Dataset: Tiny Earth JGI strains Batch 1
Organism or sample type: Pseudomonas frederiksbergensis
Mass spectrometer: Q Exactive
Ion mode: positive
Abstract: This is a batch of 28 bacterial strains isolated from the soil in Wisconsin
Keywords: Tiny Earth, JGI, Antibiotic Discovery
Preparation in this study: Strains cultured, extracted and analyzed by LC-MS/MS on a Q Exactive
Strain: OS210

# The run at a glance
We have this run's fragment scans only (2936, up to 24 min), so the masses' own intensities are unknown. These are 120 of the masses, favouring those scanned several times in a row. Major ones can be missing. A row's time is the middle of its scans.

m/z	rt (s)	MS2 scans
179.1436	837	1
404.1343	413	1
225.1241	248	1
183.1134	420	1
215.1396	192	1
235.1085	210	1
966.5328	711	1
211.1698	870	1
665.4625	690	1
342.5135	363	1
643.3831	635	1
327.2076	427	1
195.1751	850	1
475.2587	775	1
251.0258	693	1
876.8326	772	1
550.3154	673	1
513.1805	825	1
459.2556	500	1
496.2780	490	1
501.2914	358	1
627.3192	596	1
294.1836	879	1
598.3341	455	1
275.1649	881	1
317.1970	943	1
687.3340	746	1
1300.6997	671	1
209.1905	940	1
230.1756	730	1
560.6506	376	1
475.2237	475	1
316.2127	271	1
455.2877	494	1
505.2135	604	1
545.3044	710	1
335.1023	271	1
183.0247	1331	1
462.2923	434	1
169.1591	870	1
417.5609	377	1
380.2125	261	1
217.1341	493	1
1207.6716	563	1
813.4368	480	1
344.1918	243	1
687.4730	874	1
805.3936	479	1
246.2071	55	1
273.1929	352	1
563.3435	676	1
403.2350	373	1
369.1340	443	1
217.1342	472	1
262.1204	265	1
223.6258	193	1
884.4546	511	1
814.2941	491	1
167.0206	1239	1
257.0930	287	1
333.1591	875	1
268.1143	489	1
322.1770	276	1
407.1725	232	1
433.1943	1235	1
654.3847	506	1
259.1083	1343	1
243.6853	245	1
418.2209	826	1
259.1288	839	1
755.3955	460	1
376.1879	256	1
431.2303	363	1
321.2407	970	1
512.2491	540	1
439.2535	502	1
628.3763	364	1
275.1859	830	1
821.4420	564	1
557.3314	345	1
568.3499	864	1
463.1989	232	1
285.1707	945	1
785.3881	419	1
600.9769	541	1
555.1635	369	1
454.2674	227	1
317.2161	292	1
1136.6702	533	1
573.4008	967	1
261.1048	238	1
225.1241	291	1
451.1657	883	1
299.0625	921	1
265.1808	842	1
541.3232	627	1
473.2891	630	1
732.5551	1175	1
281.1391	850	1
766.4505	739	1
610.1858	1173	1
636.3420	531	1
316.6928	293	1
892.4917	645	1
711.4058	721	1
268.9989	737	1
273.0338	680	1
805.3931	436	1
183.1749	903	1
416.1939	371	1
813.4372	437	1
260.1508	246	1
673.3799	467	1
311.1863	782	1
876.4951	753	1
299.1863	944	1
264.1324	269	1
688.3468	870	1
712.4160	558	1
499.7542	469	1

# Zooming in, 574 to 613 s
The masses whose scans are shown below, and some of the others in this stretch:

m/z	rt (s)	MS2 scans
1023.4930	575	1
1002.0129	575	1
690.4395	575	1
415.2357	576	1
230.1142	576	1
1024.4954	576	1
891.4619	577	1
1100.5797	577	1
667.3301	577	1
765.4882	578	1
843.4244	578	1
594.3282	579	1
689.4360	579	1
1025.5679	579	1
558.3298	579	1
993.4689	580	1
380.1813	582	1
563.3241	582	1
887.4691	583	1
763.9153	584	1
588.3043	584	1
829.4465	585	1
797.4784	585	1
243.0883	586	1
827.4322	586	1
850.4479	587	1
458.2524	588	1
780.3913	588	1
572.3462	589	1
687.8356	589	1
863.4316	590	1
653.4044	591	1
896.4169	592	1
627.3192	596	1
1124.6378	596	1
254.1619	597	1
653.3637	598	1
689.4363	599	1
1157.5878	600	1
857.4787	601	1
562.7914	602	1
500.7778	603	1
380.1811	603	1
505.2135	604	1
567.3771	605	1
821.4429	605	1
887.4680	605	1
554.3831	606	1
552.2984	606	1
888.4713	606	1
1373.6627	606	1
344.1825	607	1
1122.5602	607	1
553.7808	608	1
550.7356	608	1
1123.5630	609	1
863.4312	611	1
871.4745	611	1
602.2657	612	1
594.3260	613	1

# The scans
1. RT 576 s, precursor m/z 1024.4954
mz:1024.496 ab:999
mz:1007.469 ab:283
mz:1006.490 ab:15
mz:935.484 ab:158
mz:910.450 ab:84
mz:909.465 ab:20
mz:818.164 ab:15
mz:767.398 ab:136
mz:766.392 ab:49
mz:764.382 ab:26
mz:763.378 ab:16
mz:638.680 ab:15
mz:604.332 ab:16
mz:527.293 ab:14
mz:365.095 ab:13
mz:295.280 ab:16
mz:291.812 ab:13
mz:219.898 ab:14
Best ion formula, uncertain: C50H68N10NaO12+. What was isolated is the M+1 isotope of that ion.

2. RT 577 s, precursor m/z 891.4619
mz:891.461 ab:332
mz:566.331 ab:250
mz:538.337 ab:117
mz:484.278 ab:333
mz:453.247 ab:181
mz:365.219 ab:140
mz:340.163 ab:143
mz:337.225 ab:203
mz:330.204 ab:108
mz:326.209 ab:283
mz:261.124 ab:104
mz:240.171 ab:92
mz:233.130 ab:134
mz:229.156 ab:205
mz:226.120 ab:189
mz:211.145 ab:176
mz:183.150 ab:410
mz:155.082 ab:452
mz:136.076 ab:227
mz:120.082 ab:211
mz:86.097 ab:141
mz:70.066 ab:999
Likely formula C45H62N8O11 ([M+H]+, ion C45H63N8O11+).
Ranked candidates for C45H62N8O11 [M+H]+: CCC(C)C(NC(=O)C1CCCN1C(=O)CNC(=O)C1CCCN1C(=O)C(Cc1ccccc1)NC(=O)C1CCCN1C(=O)C(N)Cc1ccc(O)cc1)C(=O)NC(C(=O)O)C(C)O (in silico) 0.13 | none of these 0.87
Assigned peaks: 70.066 C4H8N+ | 86.097 C5H12N+ | 120.082 C8H10N+ | 136.076 C8H10NO+ | 155.082 C7H11N2O2+ | 183.150 C10H19N2O+ | 211.145 C11H19N2O2+ | 226.120 C10H16N3O3+ | 229.156 C11H21N2O3+ | 233.130 C13H17N2O2+ | 240.171 C12H22N3O2+ | 261.124 C14H17N2O3+ | 326.209 C16H28N3O4+ | 330.204 C15H28N3O5+ | 337.225 C17H29N4O3+ | 340.163 C14H22N5O5+ | 453.247 C20H33N6O6+ | 891.461 precursor

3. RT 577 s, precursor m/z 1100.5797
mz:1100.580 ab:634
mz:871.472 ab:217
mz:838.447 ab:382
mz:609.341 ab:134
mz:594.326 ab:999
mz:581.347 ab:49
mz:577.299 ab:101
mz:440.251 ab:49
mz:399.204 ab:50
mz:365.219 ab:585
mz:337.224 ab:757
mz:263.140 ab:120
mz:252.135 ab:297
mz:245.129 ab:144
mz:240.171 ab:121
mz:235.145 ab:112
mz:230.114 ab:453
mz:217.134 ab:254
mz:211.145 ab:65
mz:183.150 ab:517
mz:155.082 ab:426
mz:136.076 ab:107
The ion is C55H78N11O13+.
Assigned peaks: 136.076 C8H10NO+ | 155.082 C7H11N2O2+ | 183.150 C10H19N2O+ | 211.145 C11H19N2O2+ | 217.134 C13H17N2O+ | 230.114 C9H16N3O4+ | 235.145 C13H19N2O2+ | 240.171 C12H22N3O2+ | 245.129 C14H17N2O2+ | 252.135 C12H18N3O3+ | 263.140 C14H19N2O3+ | 440.251 C19H38NO10+ | 1100.580 precursor

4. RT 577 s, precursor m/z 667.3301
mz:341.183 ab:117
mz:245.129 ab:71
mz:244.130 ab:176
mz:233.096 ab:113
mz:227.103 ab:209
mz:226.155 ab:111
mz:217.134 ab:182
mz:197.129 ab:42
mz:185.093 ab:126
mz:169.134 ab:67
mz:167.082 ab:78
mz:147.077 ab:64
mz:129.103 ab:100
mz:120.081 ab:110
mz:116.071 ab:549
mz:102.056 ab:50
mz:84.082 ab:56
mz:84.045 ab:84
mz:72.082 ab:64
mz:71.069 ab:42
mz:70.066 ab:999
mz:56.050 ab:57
Low-mass fragments fit 169.134 C9H17N2O+, 167.082 C8H11N2O2+, 147.077 C5H11N2O3+, 129.103 C6H13N2O+, 120.081 C8H10N+, 116.071 C5H10NO2+, 102.056 C4H8NO2+, 84.045 C4H6NO+.

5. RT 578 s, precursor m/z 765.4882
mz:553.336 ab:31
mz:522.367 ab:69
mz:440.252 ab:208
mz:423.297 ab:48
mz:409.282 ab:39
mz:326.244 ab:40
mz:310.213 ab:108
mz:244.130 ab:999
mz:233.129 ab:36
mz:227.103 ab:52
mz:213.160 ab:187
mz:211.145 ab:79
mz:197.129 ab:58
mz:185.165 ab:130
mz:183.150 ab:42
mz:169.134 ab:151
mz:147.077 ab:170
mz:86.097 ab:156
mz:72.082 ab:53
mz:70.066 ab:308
Likely formula C37H64N8O9 ([M+H]+, ion C37H65N8O9+).
Assigned peaks: 70.066 C4H8N+ | 72.082 C4H10N+ | 86.097 C5H12N+ | 147.077 C5H11N2O3+ | 169.134 C9H17N2O+ | 183.150 C10H19N2O+ | 185.165 C10H21N2O+ | 197.129 C10H17N2O2+ | 211.145 C11H19N2O2+ | 213.160 C11H21N2O2+ | 227.103 C10H15N2O4+ | 244.130 C10H18N3O4+ | 310.213 C16H28N3O3+ | 440.252 C20H34N5O6+

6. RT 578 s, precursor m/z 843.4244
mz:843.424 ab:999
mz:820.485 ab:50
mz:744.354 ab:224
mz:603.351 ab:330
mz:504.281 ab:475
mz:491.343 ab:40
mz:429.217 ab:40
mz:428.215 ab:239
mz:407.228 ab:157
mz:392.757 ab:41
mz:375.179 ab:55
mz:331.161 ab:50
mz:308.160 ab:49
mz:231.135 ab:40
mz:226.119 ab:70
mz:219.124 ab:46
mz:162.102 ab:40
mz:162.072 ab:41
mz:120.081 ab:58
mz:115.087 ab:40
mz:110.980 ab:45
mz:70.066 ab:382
Likely formula C38H60N8O12 ([M+Na]+, ion C38H60N8NaO12+). Class: Polypeptides. Another ion of the same compound would help confirm this.
Assigned peaks: 70.066 C4H8N+ | 115.087 C5H11N2O+ | 120.081 C8H10N+ | 162.102 C7H13N3Na+ | 219.124 C10H19O5+ | 226.119 C10H16N3O3+ | 843.424 precursor

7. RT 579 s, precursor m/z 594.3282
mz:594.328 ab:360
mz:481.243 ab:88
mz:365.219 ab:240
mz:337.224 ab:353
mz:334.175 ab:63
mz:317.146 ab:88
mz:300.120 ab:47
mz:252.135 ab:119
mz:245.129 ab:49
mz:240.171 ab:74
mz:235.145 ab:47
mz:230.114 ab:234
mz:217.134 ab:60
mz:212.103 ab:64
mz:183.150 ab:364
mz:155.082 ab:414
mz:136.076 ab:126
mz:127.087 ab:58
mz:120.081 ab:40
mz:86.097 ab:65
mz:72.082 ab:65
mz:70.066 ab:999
[M+H]+ of C27H43N7O8; a weak lead is CCC(C)C(NC(=O)C1CCCN1C(=O)CNC(=O)C1CCCN1)C(=O)N1CCCC1C(=O)NC(CC(N)=O)C(=O)O or something close to it.
Ranked candidates for C27H43N7O8 [M+H]+: CCC(C)C(NC(=O)C1CCCN1C(=O)CNC(=O)C1CCCN1)C(=O)N1CCCC1C(=O)NC(CC(N)=O)C(=O)O 0.20 | none of these 0.80
Assigned peaks: 70.066 C4H8N+ | 72.082 C4H10N+ | 86.097 C5H12N+ | 127.087 C6H11N2O+ | 136.076 C8H10NO+ | 155.082 C7H11N2O2+ | 183.150 C10H19N2O+ | 212.103 C9H14N3O3+ | 217.134 C13H17N2O+ | 230.114 C9H16N3O4+ | 235.145 C13H19N2O2+ | 240.171 C12H22N3O2+ | 245.129 C14H17N2O2+ | 252.135 C12H18N3O3+ | 300.120 C12H18N3O6+ | 317.146 C12H21N4O6+ | 481.243 C21H33N6O7+ | 594.328 precursor

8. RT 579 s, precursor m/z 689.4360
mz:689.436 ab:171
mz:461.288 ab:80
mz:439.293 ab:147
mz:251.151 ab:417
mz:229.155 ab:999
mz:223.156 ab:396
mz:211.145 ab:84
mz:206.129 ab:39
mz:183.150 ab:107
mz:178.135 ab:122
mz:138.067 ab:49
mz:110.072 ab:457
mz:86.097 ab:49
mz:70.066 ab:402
[M+H]+ of C34H56N8O7; a weak lead is CC(C)CC(NC(=O)C1CCCN1C(=O)C(CC(C)C)NC(=O)C1CCCN1C(=O)C(CC(C)C)NC(=O)C(N)Cc1cnc[nH]1)C(=O)O or something close to it.
Ranked candidates for C34H56N8O7 [M+H]+: CC(C)CC(NC(=O)C1CCCN1C(=O)C(CC(C)C)NC(=O)C1CCCN1C(=O)C(CC(C)C)NC(=O)C(N)Cc1cnc[nH]1)C(=O)O 0.31 | CC(C)CC(N)C(=O)NC(Cc1cnc[nH]1)C(=O)NC(CC(C)C)C(=O)N1CCCC1C(=O)NC(CC(C)C)C(=O)N1CCCC1C(=O)O 0.04 | none of these 0.65
Assigned peaks: 70.066 C4H8N+ | 86.097 C5H12N+ | 110.072 C5H8N3+ | 138.067 C6H8N3O+ | 178.135 C10H16N3+ | 183.150 C10H19N2O+ | 211.145 C11H19N2O2+ | 223.156 C11H19N4O+ | 229.155 C11H21N2O3+ | 439.293 C22H39N4O5+ | 461.288 C23H37N6O4+ | 689.436 precursor

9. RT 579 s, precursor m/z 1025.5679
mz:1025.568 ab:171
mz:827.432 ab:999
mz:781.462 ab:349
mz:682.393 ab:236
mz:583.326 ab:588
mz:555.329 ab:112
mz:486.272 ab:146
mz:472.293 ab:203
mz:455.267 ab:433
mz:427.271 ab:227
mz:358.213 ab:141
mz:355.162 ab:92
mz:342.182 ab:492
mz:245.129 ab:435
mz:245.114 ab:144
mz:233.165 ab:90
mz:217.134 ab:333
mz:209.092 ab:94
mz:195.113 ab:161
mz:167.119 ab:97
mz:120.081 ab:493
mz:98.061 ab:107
Best ion formula, uncertain: C50H77N10O13+.
Assigned peaks: 98.061 C5H8NO+ | 120.081 C8H10N+ | 167.119 C9H15N2O+ | 195.113 C10H15N2O2+ | 209.092 C10H13N2O3+ | 217.134 C13H17N2O+ | 233.165 C14H21N2O+ | 245.114 C10H17N2O5+ | 245.129 C14H17N2O2+ | 342.182 C19H24N3O3+ | 358.213 C20H28N3O3+ | 1025.568 precursor

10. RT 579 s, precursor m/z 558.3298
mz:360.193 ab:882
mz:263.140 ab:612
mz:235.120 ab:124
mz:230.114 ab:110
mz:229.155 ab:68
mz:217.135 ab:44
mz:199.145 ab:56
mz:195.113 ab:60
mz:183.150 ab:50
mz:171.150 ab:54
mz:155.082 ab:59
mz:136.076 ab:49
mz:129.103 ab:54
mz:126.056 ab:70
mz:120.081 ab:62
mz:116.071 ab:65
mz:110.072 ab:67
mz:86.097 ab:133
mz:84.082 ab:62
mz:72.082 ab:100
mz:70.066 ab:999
[M+H]+ of C29H43N5O6; a weak lead is CC(C)C(N)C(=O)NC(C(=O)N1CCCC1C(=O)N1CCCC1C(=O)NC(Cc1ccccc1)C(=O)O)C(C)C or something close to it. Class: Polypeptides.
Assigned peaks: 70.066 C4H8N+ | 72.082 C4H10N+ | 84.082 C5H10N+ | 86.097 C5H12N+ | 110.072 C5H8N3+ | 116.071 C5H10NO2+ | 120.081 C8H10N+ | 126.056 C6H8NO2+ | 129.103 C6H13N2O+ | 136.076 C8H10NO+ | 155.082 C7H11N2O2+ | 171.150 C9H19N2O+ | 183.150 C10H19N2O+ | 195.113 C10H15N2O2+ | 199.145 C10H19N2O2+ | 217.135 C13H17N2O+ | 229.155 C11H21N2O3+ | 230.114 C9H16N3O4+ | 235.120 C11H15N4O2+ | 263.140 C14H19N2O3+ | 360.193 C19H26N3O4+

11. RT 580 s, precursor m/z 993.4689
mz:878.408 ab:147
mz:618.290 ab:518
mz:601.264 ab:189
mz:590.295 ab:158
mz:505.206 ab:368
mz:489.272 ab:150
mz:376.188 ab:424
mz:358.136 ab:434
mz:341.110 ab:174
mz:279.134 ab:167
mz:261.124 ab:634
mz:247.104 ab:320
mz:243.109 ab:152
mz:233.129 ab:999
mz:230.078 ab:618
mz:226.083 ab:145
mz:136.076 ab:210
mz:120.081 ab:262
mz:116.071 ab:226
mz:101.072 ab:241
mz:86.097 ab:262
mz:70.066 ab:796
Likely formula C47H64N10O14 ([M+H]+, ion C47H65N10O14+).
Assigned peaks: 70.066 C4H8N+ | 86.097 C5H12N+ | 101.072 C4H9N2O+ | 116.071 C5H10NO2+ | 120.081 C8H10N+ | 136.076 C8H10NO+ | 226.083 C9H12N3O4+ | 230.078 C8H12N3O5+ | 233.129 C13H17N2O2+ | 247.104 C8H15N4O5+ | 261.124 C14H17N2O3+ | 376.188 C19H26N3O5+

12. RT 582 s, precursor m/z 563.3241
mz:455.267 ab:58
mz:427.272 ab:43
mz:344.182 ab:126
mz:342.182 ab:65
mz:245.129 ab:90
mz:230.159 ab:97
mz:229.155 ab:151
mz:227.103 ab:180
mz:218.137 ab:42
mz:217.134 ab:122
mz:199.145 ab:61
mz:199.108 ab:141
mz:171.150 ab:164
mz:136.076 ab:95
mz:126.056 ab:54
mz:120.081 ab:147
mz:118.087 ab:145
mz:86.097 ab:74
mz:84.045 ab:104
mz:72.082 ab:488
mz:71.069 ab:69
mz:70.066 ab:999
Low-mass fragments fit 171.150 C9H19N2O+, 136.076 C8H10NO+, 126.056 C6H8NO2+, 120.081 C8H10N+, 118.087 C5H12NO2+, 86.097 C5H12N+, 84.045 C4H6NO+.

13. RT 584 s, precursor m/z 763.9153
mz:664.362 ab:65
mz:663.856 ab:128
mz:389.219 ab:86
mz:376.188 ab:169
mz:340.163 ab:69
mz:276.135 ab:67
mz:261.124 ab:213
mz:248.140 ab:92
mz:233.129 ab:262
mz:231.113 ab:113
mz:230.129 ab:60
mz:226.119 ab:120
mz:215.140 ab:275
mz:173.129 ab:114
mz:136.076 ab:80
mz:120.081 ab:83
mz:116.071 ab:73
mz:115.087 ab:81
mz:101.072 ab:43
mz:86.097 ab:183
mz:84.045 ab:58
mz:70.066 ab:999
Low-mass fragments fit 173.129 C8H17N2O2+, 136.076 C8H10NO+, 120.081 C8H10N+, 116.071 C5H10NO2+, 115.087 C5H11N2O+, 86.097 C5H12N+. Often a marker: 86.097 (leucine or isoleucine immonium); isomers are possible.

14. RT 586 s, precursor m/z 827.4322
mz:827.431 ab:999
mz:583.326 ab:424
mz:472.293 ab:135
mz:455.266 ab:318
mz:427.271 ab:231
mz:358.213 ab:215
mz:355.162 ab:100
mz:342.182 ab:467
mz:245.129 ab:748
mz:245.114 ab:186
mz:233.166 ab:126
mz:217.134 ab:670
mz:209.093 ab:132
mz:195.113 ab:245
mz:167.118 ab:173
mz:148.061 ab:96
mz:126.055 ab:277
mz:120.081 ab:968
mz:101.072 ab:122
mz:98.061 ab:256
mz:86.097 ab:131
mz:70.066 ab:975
Likely formula C40H58N8O11 ([M+H]+, ion C40H59N8O11+).
Assigned peaks: 70.066 C4H8N+ | 86.097 C5H12N+ | 98.061 C5H8NO+ | 101.072 C4H9N2O+ | 120.081 C8H10N+ | 126.055 C6H8NO2+ | 148.061 C5H10NO4+ | 167.118 C9H15N2O+ | 195.113 C10H15N2O2+ | 209.093 C10H13N2O3+ | 217.134 C13H17N2O+ | 233.166 C14H21N2O+ | 245.114 C10H17N2O5+ | 245.129 C14H17N2O2+ | 342.182 C19H24N3O3+ | 358.213 C20H28N3O3+ | 827.431 precursor

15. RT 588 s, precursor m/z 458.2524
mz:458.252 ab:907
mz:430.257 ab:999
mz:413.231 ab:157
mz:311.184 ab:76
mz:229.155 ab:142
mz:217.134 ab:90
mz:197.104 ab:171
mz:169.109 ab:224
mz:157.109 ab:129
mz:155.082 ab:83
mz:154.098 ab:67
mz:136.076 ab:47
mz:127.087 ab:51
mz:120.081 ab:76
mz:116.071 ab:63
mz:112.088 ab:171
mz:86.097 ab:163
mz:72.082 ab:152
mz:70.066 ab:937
Best ion formula, uncertain: C22H32N7O4+.
Ranked candidates for C22H31N7O4 [M+H]+: N=C(N)NCCCC1NC(=O)CNC(=O)C2CCCN2C(=O)C(Cc2ccccc2)NC1=O (in silico) 0.08 | N=C(N)NCCCC1NC(=O)C(Cc2ccccc2)NC(=O)C2CCCN2C(=O)CNC1=O (in silico) 0.04 | none of these 0.88
Assigned peaks: 70.066 C4H8N+ | 72.082 C4H10N+ | 86.097 C5H12N+ | 112.088 C5H10N3+ | 116.071 C5H10NO2+ | 120.081 C8H10N+ | 127.087 C6H11N2O+ | 136.076 C8H10NO+ | 154.098 C7H12N3O+ | 155.082 C7H11N2O2+ | 157.109 C6H13N4O+ | 169.109 C7H13N4O+ | 197.104 C8H13N4O2+ | 217.134 C13H17N2O+ | 229.155 C11H21N2O3+ | 311.184 C13H23N6O3+ | 413.231 C21H29N6O3+ loss of CH3NO | 430.257 C21H32N7O3+ loss of CO | 458.252 precursor

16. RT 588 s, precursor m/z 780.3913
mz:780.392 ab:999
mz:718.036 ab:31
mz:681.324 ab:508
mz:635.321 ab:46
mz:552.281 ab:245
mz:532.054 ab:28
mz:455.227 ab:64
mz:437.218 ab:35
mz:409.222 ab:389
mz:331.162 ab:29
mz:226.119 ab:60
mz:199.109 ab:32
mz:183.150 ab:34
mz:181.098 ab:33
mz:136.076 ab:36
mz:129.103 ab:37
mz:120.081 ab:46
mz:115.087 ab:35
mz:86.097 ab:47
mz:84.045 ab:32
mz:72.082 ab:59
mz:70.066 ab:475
Likely formula C37H55N7O10 ([M+Na]+, ion C37H55N7NaO10+).
Assigned peaks: 70.066 C4H8N+ | 72.082 C4H10N+ | 84.045 C4H6NO+ | 86.097 C5H12N+ | 115.087 C5H11N2O+ | 120.081 C8H10N+ | 129.103 C6H13N2O+ | 136.076 C8H10NO+ | 181.098 C9H13N2O2+ | 183.150 C10H19N2O+ | 199.109 C9H15N2O3+ | 226.119 C10H16N3O3+ | 681.324 C32H46N6NaO9+ loss of C5H9NO | 780.392 precursor

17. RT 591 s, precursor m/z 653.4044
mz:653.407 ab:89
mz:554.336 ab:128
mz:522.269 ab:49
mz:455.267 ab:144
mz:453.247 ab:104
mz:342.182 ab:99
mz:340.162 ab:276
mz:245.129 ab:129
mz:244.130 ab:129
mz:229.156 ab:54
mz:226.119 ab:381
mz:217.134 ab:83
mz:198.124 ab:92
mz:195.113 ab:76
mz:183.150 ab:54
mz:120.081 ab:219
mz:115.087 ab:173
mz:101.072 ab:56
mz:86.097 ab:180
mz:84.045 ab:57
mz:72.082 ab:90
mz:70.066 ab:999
Best ion formula, uncertain: C35H53N6O6+. Another ion of the same compound would help confirm this.
Assigned peaks: 70.066 C4H8N+ | 72.082 C4H10N+ | 84.045 C4H6NO+ | 86.097 C5H12N+ | 101.072 C4H9N2O+ | 115.087 C5H11N2O+ | 120.081 C8H10N+ | 183.150 C10H19N2O+ | 195.113 C10H15N2O2+ | 198.124 C9H16N3O2+ | 217.134 C13H17N2O+ | 226.119 C10H16N3O3+ | 229.156 C11H21N2O3+ | 244.130 C10H18N3O4+ | 245.129 C14H17N2O2+ | 340.162 C14H22N5O5+ | 342.182 C19H24N3O3+ | 453.247 C20H33N6O6+ | 455.267 C25H35N4O4+ | 554.336 C30H44N5O5+ loss of C5H9NO | 653.407 precursor

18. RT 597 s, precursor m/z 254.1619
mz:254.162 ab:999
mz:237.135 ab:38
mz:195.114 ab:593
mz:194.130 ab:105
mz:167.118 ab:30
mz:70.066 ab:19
[M+H]+ of C11H19N5O2; a weak lead is Verpacamide A, NC(N)=NCCCC1NC(=O)C2CCCN2C1=O or something close to it.
Assigned peaks: 167.118 C9H15N2O+ loss of C2H5N3O | 194.130 C10H16N3O+ loss of CH4N2O | 195.114 C10H15N2O2+ loss of CH5N3 | 237.135 C11H17N4O2+ loss of NH3 | 254.162 precursor

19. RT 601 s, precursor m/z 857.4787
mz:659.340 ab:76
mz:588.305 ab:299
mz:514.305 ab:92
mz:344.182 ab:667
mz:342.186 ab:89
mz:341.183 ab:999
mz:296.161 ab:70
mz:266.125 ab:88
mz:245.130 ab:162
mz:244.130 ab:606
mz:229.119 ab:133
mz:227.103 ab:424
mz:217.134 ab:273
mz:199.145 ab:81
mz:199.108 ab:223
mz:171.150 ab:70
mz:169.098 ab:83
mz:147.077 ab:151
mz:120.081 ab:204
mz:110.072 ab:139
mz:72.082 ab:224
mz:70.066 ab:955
Likely formula C42H64N8O11 ([M+H]+, ion C42H65N8O11+). Class: Carboxylic acids and derivatives. This scan alone may not settle the call.
Ranked candidates for C42H64N8O11 [M+H]+: CC(NC(=O)C(NC(=O)C(N)C(C)C)C(C)C)C(=O)N1CCCC1C(=O)NC(Cc1ccccc1)C(=O)N1CCCC1C(=O)NC(CCC(=O)O)C(=O)NC(C(=O)O)C(C)C (in silico) 0.10 | none of these 0.90
Assigned peaks: 70.066 C4H8N+ | 72.082 C4H10N+ | 110.072 C5H8N3+ | 120.081 C8H10N+ | 147.077 C5H11N2O3+ | 169.098 C8H13N2O2+ | 171.150 C9H19N2O+ | 199.108 C9H15N2O3+ | 199.145 C10H19N2O2+ | 217.134 C13H17N2O+ | 227.103 C10H15N2O4+ | 229.119 C10H17N2O4+ | 244.130 C10H18N3O4+ | 245.130 C14H17N2O2+ | 296.161 C14H22N3O4+ | 344.182 C15H26N3O6+ | 588.305 C29H42N5O8+ | 659.340 C27H47N8O11+

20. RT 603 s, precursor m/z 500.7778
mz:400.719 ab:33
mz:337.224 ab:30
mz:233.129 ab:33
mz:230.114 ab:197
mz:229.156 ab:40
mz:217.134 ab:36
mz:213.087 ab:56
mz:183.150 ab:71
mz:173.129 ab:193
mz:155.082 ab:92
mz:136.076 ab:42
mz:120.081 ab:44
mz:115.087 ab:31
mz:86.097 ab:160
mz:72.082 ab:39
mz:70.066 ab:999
Low-mass fragments fit 173.129 C8H17N2O2+, 155.082 C7H11N2O2+, 86.097 C5H12N+. Often a marker: 86.097 (leucine or isoleucine immonium); isomers are possible.

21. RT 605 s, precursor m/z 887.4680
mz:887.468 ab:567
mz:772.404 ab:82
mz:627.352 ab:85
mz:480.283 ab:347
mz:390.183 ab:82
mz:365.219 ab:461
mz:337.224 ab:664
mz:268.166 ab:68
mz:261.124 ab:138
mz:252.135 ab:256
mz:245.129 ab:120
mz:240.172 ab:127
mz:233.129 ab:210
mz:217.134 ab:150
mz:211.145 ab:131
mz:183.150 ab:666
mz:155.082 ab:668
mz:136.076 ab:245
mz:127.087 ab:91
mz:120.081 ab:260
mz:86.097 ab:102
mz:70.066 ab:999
Likely formula C46H62N8O10 ([M+H]+, ion C46H63N8O10+). Class: Carboxylic acids and derivatives.
Ranked candidates for C46H62N8O10 [M+H]+: CCC(C)C(NC(=O)C1CCCN1C(=O)CNC(=O)C1CCCN1C(=O)C(Cc1ccccc1)NC(=O)C1CCCN1C(=O)C(N)Cc1ccc(O)cc1)C(=O)N1CCCC1C(=O)O 0.49 | CC(C)CC(NC(=O)C1CCCN1C(=O)CNC(=O)C1CCCN1C(=O)C(Cc1ccccc1)NC(=O)C1CCCN1C(=O)C(N)Cc1ccc(O)cc1)C(=O)N1CCCC1C(=O)O (in silico) 0.04 | none of these 0.47
Assigned peaks: 70.066 C4H8N+ | 86.097 C5H12N+ | 120.081 C8H10N+ | 127.087 C6H11N2O+ | 136.076 C8H10NO+ | 155.082 C7H11N2O2+ | 183.150 C10H19N2O+ | 211.145 C11H19N2O2+ | 217.134 C13H17N2O+ | 233.129 C13H17N2O2+ | 240.172 C12H22N3O2+ | 245.129 C14H17N2O2+ | 252.135 C12H18N3O3+ | 261.124 C14H17N2O3+ | 268.166 C13H22N3O3+ | 390.183 C23H24N3O3+ | 627.352 C32H47N6O7+ | 772.404 C41H54N7O8+ | 887.468 precursor

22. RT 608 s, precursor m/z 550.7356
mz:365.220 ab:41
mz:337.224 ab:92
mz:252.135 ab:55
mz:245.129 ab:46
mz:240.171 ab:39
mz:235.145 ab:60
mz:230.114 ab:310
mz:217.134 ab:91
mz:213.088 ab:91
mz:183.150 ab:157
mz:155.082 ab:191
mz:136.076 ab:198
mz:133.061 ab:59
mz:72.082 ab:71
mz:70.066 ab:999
Low-mass fragments fit 155.082 C7H11N2O2+, 136.076 C8H10NO+. Often a marker: 136.076 (tyrosine immonium); isomers are possible.

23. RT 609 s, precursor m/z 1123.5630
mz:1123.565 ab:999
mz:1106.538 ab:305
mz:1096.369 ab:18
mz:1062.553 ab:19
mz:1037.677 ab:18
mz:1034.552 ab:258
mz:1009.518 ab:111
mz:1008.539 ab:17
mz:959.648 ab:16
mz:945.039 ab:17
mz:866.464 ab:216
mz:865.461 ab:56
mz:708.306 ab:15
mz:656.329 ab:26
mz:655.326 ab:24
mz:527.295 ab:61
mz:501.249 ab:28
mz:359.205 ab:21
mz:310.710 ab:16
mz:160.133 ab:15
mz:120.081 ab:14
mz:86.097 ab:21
Precursor loses NH3 to 1106.538. Low-mass fragments fit 86.097 C5H12N+.

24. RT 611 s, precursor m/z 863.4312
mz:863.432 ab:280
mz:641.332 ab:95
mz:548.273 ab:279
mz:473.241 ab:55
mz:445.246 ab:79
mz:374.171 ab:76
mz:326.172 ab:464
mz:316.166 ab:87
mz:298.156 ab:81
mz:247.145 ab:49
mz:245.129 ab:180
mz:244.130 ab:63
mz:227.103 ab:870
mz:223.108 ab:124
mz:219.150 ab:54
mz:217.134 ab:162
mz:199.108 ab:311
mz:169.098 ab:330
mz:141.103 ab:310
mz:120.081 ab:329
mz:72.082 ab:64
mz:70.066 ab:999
Likely formula C43H58N8O11 ([M+H]+, ion C43H59N8O11+).
Assigned peaks: 70.066 C4H8N+ | 72.082 C4H10N+ | 120.081 C8H10N+ | 141.103 C7H13N2O+ | 169.098 C8H13N2O2+ | 199.108 C9H15N2O3+ | 217.134 C13H17N2O+ | 219.150 C13H19N2O+ | 223.108 C11H15N2O3+ | 227.103 C10H15N2O4+ | 244.130 C10H18N3O4+ | 245.129 C14H17N2O2+ | 247.145 C14H19N2O2+ | 298.156 C17H20N3O2+ | 316.166 C17H22N3O3+ | 326.172 C15H24N3O5+ | 548.273 C26H38N5O8+ | 641.332 C32H45N6O8+ | 863.432 precursor

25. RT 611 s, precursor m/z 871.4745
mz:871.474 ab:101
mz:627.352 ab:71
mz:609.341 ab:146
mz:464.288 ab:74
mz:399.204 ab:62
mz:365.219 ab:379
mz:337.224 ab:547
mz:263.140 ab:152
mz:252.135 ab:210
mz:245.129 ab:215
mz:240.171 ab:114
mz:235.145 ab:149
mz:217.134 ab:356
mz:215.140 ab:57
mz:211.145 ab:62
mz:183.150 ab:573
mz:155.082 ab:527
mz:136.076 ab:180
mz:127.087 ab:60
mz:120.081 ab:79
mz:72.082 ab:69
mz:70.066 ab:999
Best ion formula, uncertain: C46H63N8O9+. Another ion of the same compound would help confirm this.
Assigned peaks: 70.066 C4H8N+ | 72.082 C4H10N+ | 120.081 C8H10N+ | 127.087 C6H11N2O+ | 136.076 C8H10NO+ | 155.082 C7H11N2O2+ | 183.150 C10H19N2O+ | 211.145 C11H19N2O2+ | 215.140 C10H19N2O3+ | 217.134 C13H17N2O+ | 235.145 C13H19N2O2+ | 240.171 C12H22N3O2+ | 245.129 C14H17N2O2+ | 252.135 C12H18N3O3+ | 263.140 C14H19N2O3+ | 609.341 C32H45N6O6+ | 627.352 C32H47N6O7+ | 871.474 precursor

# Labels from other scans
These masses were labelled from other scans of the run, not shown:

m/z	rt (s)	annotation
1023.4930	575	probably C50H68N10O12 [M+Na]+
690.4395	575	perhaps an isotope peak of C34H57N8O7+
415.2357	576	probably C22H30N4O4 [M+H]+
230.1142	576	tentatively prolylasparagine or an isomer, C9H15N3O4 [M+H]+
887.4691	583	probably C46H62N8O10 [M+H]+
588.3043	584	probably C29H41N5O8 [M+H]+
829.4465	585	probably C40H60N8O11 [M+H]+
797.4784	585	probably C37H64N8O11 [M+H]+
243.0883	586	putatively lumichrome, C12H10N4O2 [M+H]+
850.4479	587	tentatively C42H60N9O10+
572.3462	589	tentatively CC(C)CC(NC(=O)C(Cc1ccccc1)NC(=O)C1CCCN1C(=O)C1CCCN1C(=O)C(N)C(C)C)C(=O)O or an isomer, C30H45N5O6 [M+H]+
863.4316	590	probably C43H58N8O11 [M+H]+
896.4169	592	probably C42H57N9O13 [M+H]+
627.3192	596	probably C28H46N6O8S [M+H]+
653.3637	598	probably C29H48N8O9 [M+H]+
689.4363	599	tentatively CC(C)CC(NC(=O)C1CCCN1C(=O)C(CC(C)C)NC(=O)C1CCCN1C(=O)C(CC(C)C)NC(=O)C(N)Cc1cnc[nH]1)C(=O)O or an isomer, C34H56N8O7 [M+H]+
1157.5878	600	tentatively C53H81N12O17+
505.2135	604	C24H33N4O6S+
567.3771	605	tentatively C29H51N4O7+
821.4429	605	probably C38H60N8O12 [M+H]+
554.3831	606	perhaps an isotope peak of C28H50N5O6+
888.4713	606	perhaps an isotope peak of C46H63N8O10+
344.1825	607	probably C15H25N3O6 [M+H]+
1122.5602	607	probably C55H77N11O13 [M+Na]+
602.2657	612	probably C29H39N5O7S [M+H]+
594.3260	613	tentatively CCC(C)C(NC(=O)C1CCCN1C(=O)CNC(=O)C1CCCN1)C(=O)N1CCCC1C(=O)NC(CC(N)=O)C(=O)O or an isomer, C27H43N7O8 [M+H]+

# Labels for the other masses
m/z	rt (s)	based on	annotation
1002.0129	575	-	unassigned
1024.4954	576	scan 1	perhaps an isotope peak of C50H68N10NaO12+
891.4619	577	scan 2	probably C45H62N8O11 [M+H]+
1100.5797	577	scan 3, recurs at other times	C55H78N11O13+ (perhaps background, or a peak's tail)
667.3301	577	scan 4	unassigned
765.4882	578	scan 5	probably C37H64N8O9 [M+H]+
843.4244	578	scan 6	probably C38H60N8O12 [M+Na]+
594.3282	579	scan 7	tentatively CCC(C)C(NC(=O)C1CCCN1C(=O)CNC(=O)C1CCCN1)C(=O)N1CCCC1C(=O)NC(CC(N)=O)C(=O)O or an isomer, C27H43N7O8 [M+H]+
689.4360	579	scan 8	tentatively CC(C)CC(NC(=O)C1CCCN1C(=O)C(CC(C)C)NC(=O)C1CCCN1C(=O)C(CC(C)C)NC(=O)C(N)Cc1cnc[nH]1)C(=O)O or an isomer, C34H56N8O7 [M+H]+
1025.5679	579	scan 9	tentatively C50H77N10O13+
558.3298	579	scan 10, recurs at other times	tentatively CC(C)C(N)C(=O)NC(C(=O)N1CCCC1C(=O)N1CCCC1C(=O)NC(Cc1ccccc1)C(=O)O)C(C)C or an isomer, C29H43N5O6 [M+H]+ (perhaps background, or a peak's tail)
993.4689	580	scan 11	probably C47H64N10O14 [M+H]+
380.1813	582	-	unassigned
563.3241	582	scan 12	unassigned
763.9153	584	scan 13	unassigned
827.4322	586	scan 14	probably C40H58N8O11 [M+H]+
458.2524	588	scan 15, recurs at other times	tentatively C22H32N7O4+ (perhaps background, or a peak's tail)
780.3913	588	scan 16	probably C37H55N7O10 [M+Na]+
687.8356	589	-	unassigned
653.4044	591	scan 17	tentatively C35H53N6O6+
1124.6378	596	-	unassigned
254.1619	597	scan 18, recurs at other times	tentatively Verpacamide A or an isomer, C11H19N5O2 [M+H]+ (perhaps background, or a peak's tail)
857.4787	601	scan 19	probably C42H64N8O11 [M+H]+
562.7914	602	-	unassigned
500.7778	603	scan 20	unassigned
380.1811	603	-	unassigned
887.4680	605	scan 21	probably C46H62N8O10 [M+H]+
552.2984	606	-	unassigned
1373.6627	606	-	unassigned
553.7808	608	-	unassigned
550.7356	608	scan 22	unassigned
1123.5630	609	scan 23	unassigned
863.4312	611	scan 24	probably C43H58N8O11 [M+H]+
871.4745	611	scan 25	tentatively C46H63N8O9+